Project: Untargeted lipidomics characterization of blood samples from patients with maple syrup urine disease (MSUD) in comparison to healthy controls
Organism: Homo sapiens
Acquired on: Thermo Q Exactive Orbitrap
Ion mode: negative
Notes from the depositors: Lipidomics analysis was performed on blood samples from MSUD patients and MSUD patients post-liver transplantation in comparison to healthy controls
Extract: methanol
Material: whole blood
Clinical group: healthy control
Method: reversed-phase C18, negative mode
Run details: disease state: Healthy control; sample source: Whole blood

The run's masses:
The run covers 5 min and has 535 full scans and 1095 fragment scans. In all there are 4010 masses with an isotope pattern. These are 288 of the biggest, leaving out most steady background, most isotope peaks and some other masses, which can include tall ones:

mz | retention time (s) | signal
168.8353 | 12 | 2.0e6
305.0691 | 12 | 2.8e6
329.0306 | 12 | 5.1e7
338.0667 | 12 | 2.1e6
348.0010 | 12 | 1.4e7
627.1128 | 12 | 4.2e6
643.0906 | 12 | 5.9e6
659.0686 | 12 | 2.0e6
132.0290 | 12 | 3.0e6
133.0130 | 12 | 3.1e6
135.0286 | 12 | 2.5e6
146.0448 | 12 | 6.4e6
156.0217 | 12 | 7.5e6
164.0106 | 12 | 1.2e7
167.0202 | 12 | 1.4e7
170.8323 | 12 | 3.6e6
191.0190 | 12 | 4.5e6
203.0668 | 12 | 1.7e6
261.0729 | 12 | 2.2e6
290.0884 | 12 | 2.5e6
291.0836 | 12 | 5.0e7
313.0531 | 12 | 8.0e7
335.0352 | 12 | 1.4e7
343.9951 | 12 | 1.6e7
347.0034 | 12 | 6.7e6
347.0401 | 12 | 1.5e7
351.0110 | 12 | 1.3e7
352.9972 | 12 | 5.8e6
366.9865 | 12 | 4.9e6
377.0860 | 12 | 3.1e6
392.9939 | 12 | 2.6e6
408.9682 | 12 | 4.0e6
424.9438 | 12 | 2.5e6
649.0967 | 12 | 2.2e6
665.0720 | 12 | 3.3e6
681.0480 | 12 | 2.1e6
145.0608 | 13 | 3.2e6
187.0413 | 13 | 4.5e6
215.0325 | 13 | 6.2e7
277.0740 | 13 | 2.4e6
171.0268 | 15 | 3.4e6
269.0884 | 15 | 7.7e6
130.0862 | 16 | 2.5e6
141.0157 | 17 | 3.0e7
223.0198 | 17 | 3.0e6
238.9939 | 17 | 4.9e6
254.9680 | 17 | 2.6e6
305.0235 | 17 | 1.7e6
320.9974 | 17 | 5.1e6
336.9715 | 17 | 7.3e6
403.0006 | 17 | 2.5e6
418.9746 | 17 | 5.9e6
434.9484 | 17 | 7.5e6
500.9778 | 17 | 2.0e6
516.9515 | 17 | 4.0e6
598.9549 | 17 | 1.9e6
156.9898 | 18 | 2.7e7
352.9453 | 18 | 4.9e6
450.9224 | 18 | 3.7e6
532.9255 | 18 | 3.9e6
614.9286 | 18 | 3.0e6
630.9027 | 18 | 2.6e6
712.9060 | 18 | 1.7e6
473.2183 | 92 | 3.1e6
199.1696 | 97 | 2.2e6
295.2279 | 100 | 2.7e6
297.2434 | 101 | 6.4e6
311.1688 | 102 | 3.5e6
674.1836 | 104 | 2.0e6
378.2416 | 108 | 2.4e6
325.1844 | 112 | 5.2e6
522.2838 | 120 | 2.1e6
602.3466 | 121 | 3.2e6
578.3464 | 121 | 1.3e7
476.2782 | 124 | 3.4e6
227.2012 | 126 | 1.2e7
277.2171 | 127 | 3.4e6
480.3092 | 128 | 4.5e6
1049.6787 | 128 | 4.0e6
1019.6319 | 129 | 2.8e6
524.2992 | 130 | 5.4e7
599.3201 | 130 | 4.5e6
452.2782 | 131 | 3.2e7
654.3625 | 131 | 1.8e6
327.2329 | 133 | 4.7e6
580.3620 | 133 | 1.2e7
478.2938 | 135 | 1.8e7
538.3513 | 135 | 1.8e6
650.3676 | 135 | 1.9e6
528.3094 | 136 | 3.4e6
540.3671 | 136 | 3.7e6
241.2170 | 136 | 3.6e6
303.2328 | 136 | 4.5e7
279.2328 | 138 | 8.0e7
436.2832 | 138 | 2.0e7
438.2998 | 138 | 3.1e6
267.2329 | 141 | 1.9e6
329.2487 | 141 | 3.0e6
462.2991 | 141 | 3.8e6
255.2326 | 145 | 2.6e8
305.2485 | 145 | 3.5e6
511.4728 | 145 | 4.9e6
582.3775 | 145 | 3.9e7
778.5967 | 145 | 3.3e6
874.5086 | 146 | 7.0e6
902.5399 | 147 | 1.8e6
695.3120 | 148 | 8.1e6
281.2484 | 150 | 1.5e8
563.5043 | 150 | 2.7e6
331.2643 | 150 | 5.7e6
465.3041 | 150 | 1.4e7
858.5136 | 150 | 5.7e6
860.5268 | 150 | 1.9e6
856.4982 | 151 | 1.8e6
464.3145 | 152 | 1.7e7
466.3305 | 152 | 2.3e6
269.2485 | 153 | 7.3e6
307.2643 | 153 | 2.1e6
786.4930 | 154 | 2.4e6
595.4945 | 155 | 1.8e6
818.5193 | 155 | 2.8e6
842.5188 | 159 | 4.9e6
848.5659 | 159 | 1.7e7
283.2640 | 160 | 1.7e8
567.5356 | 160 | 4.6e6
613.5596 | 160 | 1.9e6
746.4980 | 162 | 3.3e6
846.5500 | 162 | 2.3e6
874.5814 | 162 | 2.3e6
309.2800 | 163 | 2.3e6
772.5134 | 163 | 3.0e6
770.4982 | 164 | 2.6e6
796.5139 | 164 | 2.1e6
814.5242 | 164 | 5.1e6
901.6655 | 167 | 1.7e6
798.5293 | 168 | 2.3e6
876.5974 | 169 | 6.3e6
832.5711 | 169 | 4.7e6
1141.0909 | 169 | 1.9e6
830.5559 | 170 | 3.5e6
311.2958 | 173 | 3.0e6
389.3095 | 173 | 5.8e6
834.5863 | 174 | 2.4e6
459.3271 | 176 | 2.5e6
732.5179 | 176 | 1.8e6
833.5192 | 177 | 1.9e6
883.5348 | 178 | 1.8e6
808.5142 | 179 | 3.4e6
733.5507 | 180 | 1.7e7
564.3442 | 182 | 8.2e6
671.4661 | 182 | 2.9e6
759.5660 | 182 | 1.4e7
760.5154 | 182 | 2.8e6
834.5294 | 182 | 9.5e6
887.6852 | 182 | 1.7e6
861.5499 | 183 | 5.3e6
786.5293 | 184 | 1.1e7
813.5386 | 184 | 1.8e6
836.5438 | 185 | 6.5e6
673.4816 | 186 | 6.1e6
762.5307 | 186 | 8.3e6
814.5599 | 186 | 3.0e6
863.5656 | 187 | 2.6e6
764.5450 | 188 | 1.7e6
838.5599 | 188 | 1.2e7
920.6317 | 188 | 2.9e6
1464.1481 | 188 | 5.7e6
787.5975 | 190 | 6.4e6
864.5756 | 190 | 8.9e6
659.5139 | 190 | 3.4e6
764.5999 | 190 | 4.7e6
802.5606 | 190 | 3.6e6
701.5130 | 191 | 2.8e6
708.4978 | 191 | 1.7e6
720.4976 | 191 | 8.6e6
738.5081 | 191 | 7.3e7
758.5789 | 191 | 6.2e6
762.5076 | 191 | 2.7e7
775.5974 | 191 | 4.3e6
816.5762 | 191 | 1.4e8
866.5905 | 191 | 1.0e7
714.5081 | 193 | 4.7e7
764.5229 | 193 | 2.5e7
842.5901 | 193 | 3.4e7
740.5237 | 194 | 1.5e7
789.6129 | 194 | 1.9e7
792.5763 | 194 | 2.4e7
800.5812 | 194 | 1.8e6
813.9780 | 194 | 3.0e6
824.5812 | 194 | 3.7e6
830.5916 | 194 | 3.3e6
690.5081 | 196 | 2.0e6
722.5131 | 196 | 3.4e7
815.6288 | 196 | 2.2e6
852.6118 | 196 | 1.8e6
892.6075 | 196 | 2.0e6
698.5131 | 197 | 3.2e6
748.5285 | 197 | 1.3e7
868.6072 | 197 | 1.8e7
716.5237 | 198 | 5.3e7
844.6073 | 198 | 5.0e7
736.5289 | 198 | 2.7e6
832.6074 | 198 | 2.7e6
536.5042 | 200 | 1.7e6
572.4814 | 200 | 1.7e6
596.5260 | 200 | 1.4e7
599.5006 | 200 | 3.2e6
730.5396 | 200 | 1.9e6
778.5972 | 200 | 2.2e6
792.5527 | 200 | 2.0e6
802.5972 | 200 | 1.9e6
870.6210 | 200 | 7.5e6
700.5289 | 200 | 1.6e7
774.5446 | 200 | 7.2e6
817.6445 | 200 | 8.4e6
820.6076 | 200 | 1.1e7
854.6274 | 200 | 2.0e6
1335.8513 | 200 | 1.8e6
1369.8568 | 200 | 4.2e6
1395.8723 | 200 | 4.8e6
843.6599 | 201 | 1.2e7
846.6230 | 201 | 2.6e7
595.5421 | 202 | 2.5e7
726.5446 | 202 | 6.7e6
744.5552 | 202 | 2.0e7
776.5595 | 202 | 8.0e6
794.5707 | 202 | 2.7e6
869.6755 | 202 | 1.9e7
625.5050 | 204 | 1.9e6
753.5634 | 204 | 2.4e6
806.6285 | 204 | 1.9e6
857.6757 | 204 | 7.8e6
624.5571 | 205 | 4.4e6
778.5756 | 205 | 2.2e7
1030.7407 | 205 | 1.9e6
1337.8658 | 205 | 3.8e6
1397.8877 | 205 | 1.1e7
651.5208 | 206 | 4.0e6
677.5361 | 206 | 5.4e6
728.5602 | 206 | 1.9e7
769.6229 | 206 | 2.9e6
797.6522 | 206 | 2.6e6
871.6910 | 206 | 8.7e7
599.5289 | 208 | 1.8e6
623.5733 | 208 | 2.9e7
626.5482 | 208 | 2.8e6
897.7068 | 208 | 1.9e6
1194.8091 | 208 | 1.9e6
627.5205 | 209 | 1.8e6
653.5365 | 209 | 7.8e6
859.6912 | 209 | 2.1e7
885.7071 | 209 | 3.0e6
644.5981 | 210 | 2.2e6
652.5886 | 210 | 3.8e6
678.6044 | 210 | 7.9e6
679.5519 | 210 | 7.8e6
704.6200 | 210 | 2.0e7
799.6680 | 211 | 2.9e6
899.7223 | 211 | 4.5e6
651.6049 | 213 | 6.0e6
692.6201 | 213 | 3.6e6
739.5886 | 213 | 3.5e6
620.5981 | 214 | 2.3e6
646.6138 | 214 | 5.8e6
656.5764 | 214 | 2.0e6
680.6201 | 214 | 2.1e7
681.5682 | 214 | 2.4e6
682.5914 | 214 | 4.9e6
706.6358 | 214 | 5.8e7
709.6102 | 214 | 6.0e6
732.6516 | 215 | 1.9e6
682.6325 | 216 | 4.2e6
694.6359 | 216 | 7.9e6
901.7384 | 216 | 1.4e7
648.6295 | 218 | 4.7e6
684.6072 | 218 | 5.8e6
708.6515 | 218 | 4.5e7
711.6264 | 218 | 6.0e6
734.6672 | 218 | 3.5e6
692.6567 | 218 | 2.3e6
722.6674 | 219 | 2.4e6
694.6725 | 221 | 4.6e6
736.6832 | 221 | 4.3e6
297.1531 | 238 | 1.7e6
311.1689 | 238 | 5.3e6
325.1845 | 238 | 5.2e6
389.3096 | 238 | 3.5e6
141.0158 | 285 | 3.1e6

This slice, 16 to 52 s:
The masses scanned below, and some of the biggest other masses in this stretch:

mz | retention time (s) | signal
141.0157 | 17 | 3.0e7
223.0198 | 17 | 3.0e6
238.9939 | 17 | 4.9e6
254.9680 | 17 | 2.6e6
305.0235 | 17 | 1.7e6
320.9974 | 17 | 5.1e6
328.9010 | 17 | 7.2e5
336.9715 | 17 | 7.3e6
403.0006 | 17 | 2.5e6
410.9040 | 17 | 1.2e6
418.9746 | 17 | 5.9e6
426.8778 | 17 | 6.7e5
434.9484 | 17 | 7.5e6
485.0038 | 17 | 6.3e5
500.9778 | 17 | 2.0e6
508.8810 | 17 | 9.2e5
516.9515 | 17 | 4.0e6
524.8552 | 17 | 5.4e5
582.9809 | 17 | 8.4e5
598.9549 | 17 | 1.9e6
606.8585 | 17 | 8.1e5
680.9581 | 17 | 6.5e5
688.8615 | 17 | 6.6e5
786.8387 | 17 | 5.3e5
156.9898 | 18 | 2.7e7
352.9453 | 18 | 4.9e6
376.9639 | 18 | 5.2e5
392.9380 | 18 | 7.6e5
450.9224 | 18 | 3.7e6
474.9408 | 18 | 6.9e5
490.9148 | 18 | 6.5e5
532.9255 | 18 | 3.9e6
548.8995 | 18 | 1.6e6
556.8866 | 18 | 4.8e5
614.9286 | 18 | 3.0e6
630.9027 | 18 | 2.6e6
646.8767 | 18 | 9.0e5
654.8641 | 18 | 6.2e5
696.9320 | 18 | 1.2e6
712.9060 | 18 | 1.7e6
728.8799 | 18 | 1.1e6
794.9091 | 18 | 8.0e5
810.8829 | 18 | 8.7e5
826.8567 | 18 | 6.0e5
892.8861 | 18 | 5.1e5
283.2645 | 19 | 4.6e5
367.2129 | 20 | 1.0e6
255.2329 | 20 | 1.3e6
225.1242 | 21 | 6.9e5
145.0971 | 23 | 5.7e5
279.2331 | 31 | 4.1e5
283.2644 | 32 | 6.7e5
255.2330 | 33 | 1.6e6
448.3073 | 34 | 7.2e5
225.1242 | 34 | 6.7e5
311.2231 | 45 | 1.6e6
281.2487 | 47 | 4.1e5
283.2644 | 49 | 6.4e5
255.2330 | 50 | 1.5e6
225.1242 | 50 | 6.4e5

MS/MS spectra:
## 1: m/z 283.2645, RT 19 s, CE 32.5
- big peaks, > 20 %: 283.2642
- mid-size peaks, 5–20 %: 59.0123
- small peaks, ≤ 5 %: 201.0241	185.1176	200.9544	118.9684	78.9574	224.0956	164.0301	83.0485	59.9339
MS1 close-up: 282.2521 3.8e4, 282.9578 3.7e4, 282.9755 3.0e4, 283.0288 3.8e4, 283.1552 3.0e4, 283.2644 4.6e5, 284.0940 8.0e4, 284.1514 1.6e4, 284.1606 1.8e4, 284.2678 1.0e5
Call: Tentative composition C18H35O2-. This scan alone may not settle the call.

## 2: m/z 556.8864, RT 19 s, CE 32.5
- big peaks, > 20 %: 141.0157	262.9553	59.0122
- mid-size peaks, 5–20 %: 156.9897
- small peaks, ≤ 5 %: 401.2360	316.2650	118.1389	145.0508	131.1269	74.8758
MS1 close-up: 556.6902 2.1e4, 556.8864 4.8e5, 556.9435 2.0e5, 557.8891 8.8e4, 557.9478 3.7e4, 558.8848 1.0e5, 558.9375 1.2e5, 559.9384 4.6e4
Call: Likely salt cluster ion: C8H7O14ClF3Na6-. Confidence 0.61.

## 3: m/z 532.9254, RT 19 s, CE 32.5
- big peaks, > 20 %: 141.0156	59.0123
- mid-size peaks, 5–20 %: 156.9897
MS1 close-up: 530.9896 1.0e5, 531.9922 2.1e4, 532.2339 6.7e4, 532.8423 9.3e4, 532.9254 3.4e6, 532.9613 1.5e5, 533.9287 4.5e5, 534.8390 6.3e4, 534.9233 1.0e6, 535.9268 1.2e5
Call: Tentative formulas, best first: C12H8BrF2N4O13- 0.14.

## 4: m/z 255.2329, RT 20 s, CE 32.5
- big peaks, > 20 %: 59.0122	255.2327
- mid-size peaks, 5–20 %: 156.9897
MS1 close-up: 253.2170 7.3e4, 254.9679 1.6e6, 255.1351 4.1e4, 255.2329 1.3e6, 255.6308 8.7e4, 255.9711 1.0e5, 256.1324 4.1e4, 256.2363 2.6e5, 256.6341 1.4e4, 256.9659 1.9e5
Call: Ion C16H31O2-, likely [M-H]- of C16H32O2; structure open. Some main peaks are unassigned, so the spectrum may be mixed. The spectrum may be mixed.

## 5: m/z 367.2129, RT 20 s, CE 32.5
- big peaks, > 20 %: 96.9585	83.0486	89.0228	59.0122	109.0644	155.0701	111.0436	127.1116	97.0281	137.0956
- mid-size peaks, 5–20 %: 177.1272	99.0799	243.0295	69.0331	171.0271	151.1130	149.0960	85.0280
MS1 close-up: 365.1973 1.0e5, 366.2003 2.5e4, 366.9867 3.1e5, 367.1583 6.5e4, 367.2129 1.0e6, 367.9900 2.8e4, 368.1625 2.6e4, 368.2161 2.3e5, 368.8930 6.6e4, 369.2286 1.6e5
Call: Tentative composition C20H31O6-. Some main peaks are unassigned, so the spectrum may be mixed.

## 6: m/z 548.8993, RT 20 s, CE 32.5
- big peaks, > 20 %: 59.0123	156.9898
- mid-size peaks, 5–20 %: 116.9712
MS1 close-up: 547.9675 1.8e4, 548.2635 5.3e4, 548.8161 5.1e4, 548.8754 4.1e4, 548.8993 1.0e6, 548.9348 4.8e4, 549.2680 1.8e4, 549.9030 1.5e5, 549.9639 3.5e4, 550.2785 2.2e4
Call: Likely salt cluster ion: C6H12O18P2Na5-. Confidence 0.90.

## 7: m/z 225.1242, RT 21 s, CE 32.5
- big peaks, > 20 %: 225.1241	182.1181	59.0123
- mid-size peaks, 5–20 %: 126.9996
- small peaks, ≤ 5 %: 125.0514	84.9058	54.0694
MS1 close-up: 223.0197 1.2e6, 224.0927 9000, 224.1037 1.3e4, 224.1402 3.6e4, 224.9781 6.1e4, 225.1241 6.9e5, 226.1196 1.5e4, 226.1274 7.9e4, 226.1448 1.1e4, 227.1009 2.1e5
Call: Ion C11H17N2O3-, likely [M-H]- of C11H18N2O3; structure open.

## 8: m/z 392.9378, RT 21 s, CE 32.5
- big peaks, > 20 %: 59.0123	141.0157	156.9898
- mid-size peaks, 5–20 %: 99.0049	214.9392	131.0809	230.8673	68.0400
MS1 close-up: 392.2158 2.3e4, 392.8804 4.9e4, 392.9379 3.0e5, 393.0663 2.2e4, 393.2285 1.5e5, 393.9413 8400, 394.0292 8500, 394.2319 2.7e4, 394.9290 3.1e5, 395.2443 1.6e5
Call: Likely salt cluster ion: C6H13O11PNaK2-. Confidence 0.94.

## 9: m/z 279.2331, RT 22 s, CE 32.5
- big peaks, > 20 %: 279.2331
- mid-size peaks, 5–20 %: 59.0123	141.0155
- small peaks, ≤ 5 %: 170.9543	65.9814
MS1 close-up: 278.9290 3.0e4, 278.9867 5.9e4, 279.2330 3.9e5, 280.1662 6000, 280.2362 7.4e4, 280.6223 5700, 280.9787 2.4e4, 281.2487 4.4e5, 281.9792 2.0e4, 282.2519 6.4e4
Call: Ion formula C18H31O2-; adduct and structure open.

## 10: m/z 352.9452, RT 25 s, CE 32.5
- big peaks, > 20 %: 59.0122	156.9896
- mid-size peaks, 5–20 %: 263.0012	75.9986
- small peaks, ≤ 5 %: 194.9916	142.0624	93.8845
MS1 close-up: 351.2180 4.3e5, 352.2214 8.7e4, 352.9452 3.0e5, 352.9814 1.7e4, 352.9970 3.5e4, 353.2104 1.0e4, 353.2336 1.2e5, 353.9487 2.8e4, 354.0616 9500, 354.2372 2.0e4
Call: Likely salt cluster ion: C6H12O10PK2-. Confidence 0.96.

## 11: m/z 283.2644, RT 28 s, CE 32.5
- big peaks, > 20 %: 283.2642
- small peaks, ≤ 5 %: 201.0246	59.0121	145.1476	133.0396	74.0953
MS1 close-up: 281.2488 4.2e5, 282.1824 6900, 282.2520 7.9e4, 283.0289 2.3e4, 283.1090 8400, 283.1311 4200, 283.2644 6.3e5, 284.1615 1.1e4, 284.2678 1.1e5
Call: Ion C18H35O2-, likely [M-H]- of C18H36O2; structure open.

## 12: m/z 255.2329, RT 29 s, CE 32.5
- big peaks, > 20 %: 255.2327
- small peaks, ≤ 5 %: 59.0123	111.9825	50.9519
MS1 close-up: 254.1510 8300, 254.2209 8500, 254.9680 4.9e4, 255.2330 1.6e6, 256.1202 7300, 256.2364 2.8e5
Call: Ion C16H31O2-, likely [M-H]- of C16H32O2; structure open.

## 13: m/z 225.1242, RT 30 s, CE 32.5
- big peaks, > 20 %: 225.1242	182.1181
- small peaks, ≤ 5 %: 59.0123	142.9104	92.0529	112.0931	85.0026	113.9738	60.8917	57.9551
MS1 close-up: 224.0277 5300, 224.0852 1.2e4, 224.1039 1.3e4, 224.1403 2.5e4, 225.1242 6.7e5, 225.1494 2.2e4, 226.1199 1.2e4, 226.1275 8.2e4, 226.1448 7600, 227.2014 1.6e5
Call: Ion C11H17N2O3-, likely [M-H]- of C11H18N2O3; structure open. This scan alone may not settle the call. Confidence 0.73.
Structure candidates for C11H18N2O3 [M-H]-, most likely first: 0.20 pentobarbital, CCCC(C)C1(CC)C(=O)NC(=O)NC1=O; 0.80 not listed
Peaks: 182.1181 C10H16NO2- (HNCO lost); 225.1242 C11H17N2O3- (precursor)

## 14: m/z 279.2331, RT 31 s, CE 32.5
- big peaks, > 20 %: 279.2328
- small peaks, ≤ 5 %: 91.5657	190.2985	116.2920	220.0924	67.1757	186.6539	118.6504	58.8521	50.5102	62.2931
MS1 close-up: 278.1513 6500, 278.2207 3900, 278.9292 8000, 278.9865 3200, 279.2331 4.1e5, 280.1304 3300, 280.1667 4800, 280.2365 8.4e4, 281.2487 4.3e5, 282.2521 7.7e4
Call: Tentative composition C18H31O2-. This scan alone may not settle the call.

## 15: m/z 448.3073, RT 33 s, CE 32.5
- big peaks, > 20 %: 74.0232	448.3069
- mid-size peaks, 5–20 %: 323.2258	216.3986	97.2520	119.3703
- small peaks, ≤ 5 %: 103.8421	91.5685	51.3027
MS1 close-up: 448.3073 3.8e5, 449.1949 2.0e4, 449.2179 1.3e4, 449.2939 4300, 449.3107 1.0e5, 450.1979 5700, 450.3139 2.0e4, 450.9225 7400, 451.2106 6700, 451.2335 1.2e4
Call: Ion formula C26H42NO5-; adduct and structure open. This scan alone may not settle the call. Some main peaks are unassigned, so the spectrum may be mixed.

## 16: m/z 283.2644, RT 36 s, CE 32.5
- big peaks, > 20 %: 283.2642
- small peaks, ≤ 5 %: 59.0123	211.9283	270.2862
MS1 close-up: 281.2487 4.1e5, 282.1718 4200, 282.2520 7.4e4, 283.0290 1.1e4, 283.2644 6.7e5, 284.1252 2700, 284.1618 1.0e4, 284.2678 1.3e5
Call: Ion C18H35O2-, likely [M-H]- of C18H36O2; structure open.

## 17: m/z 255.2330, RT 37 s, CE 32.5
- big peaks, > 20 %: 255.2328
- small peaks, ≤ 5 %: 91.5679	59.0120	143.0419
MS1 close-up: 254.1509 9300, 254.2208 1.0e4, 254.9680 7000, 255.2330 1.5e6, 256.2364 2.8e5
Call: Ion formula C16H31O2-; adduct and structure open. This scan alone may not settle the call.

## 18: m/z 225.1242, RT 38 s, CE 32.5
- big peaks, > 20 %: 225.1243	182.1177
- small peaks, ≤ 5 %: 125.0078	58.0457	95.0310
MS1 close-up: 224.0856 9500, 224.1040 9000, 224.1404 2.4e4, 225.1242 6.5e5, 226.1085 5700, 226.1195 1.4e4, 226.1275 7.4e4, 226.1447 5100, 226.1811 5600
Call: Tentative composition C11H17N2O3-. Confidence 0.55.
Structure candidates for C11H18N2O3 [M-H]-, most likely first: 0.32 pentobarbital, CCCC(C)C1(CC)C(=O)NC(=O)NC1=O; 0.68 not listed
Peaks: 182.1177 C10H16NO2- (HNCO lost); 225.1243 C11H17N2O3- (precursor)

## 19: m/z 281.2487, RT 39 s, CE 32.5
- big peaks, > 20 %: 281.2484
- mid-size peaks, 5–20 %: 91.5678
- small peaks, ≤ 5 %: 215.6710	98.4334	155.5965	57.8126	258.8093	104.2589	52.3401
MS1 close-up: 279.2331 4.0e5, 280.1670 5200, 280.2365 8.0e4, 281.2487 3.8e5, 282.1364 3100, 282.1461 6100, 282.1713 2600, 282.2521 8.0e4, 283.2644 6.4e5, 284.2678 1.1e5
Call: Ion formula C18H33O2-; adduct and structure open. This scan alone may not settle the call.

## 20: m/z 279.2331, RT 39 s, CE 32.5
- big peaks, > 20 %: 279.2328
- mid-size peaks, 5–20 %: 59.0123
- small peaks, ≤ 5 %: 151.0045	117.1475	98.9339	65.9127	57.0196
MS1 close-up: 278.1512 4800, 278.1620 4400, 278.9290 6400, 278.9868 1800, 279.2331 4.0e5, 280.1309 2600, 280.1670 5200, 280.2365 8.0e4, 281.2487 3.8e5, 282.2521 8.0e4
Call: Tentative composition C18H31O2-.

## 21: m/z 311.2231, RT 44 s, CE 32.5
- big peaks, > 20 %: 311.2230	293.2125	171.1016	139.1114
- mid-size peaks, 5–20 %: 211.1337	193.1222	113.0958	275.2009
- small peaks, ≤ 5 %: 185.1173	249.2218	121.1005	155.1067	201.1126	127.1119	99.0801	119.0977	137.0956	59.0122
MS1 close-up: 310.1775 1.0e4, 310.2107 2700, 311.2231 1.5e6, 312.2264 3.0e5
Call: Ion formula C18H31O4-; adduct and structure open. Confidence 1.00. Likely class: Fatty Acyls.
Peaks: 127.1119 C8H15O- (C10H16O3 lost); 139.1114 C9H15O- (C9H16O3 lost); 155.1067 C9H15O2- (C9H16O2 lost); 171.1016 C9H15O3- (C9H16O lost); 185.1173 C10H17O3- (C8H14O lost); 193.1222 C12H17O2- (C6H14O2 lost); 201.1126 C10H17O4- (C8H14 lost); 211.1337 C12H19O3- (C6H12O lost); 249.2218 C17H29O- (CH2O3 lost); 275.2009 C18H27O2- (2 H2O lost); 311.2230 C18H31O4- (precursor)

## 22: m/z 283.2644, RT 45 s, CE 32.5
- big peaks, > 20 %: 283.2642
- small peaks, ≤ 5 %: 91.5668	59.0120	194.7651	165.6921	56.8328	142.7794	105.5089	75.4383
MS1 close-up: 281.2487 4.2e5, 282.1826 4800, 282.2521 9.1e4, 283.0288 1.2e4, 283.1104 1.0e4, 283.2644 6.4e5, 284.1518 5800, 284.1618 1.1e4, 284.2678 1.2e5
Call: Ion formula C18H35O2-; adduct and structure open. This scan alone may not settle the call.

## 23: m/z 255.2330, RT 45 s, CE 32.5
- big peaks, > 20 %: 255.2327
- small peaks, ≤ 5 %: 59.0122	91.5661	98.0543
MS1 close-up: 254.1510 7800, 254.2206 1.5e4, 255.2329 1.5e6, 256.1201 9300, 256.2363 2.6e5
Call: Tentative composition C16H31O2-. This scan alone may not settle the call.

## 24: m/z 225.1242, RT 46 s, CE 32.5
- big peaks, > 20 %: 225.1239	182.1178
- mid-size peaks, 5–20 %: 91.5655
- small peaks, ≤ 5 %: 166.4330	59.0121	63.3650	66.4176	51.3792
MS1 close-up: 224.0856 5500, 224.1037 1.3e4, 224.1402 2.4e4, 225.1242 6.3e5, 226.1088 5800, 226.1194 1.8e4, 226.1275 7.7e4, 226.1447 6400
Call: Ion C11H17N2O3-, likely [M-H]- of C11H18N2O3; structure open. This scan alone may not settle the call. Confidence 0.81.
Structure candidates for C11H18N2O3 [M-H]-, most likely first: 0.26 pentobarbital, CCCC(C)C1(CC)C(=O)NC(=O)NC1=O; 0.74 not listed
Peaks: 182.1178 C10H16NO2- (HNCO lost); 225.1239 C11H17N2O3- (precursor)

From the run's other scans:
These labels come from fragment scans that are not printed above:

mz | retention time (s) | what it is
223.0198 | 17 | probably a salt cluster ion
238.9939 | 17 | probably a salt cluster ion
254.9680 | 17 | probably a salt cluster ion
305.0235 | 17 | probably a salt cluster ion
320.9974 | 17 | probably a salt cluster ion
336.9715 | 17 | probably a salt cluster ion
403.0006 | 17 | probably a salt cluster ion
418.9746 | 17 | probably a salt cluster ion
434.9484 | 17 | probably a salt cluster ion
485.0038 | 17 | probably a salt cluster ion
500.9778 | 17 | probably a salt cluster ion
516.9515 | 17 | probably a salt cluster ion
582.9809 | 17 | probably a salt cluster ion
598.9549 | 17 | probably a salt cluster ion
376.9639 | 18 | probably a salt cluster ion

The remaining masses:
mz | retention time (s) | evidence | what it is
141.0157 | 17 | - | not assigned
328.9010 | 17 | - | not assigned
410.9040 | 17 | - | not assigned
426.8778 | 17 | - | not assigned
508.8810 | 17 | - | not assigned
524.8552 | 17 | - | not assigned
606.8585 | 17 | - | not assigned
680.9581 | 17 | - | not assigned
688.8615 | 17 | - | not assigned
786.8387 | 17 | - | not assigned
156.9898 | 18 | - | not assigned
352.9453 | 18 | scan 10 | probably a salt cluster ion
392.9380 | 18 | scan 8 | probably a salt cluster ion
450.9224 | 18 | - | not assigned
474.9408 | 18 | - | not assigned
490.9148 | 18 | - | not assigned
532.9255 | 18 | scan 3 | not assigned
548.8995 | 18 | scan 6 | probably a salt cluster ion
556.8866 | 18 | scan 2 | probably a salt cluster ion
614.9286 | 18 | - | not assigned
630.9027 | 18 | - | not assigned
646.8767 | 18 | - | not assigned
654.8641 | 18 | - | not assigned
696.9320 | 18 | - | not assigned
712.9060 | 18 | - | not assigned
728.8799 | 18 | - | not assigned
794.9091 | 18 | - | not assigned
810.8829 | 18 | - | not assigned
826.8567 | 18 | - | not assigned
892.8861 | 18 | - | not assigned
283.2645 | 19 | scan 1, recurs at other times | tentatively C18H35O2- (perhaps background, or a peak's tail)
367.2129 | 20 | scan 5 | tentatively C20H31O6- (the spectrum may be mixed)
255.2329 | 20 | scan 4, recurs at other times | probably C16H32O2 [M-H]- (the spectrum may be mixed) (perhaps background, or a peak's tail)
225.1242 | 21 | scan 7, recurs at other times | probably C11H18N2O3 [M-H]- (perhaps background, or a peak's tail)
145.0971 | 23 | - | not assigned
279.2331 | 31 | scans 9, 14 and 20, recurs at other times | probably C18H31O2- (perhaps background, or a peak's tail)
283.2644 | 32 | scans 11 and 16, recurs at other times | probably C18H36O2 [M-H]- (perhaps background, or a peak's tail)
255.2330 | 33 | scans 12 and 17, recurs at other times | probably C16H32O2 [M-H]- (perhaps background, or a peak's tail)
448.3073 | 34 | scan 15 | probably C26H42NO5- (the spectrum may be mixed)
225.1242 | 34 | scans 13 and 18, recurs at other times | probably C11H18N2O3 [M-H]- (perhaps background, or a peak's tail)
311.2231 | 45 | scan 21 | C18H31O4-
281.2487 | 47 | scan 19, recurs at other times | probably C18H33O2- (perhaps background, or a peak's tail)
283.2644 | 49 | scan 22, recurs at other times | probably C18H35O2- (perhaps background, or a peak's tail)
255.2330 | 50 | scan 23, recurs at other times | tentatively C16H31O2- (perhaps background, or a peak's tail)
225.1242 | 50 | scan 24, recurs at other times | probably C11H18N2O3 [M-H]- (perhaps background, or a peak's tail)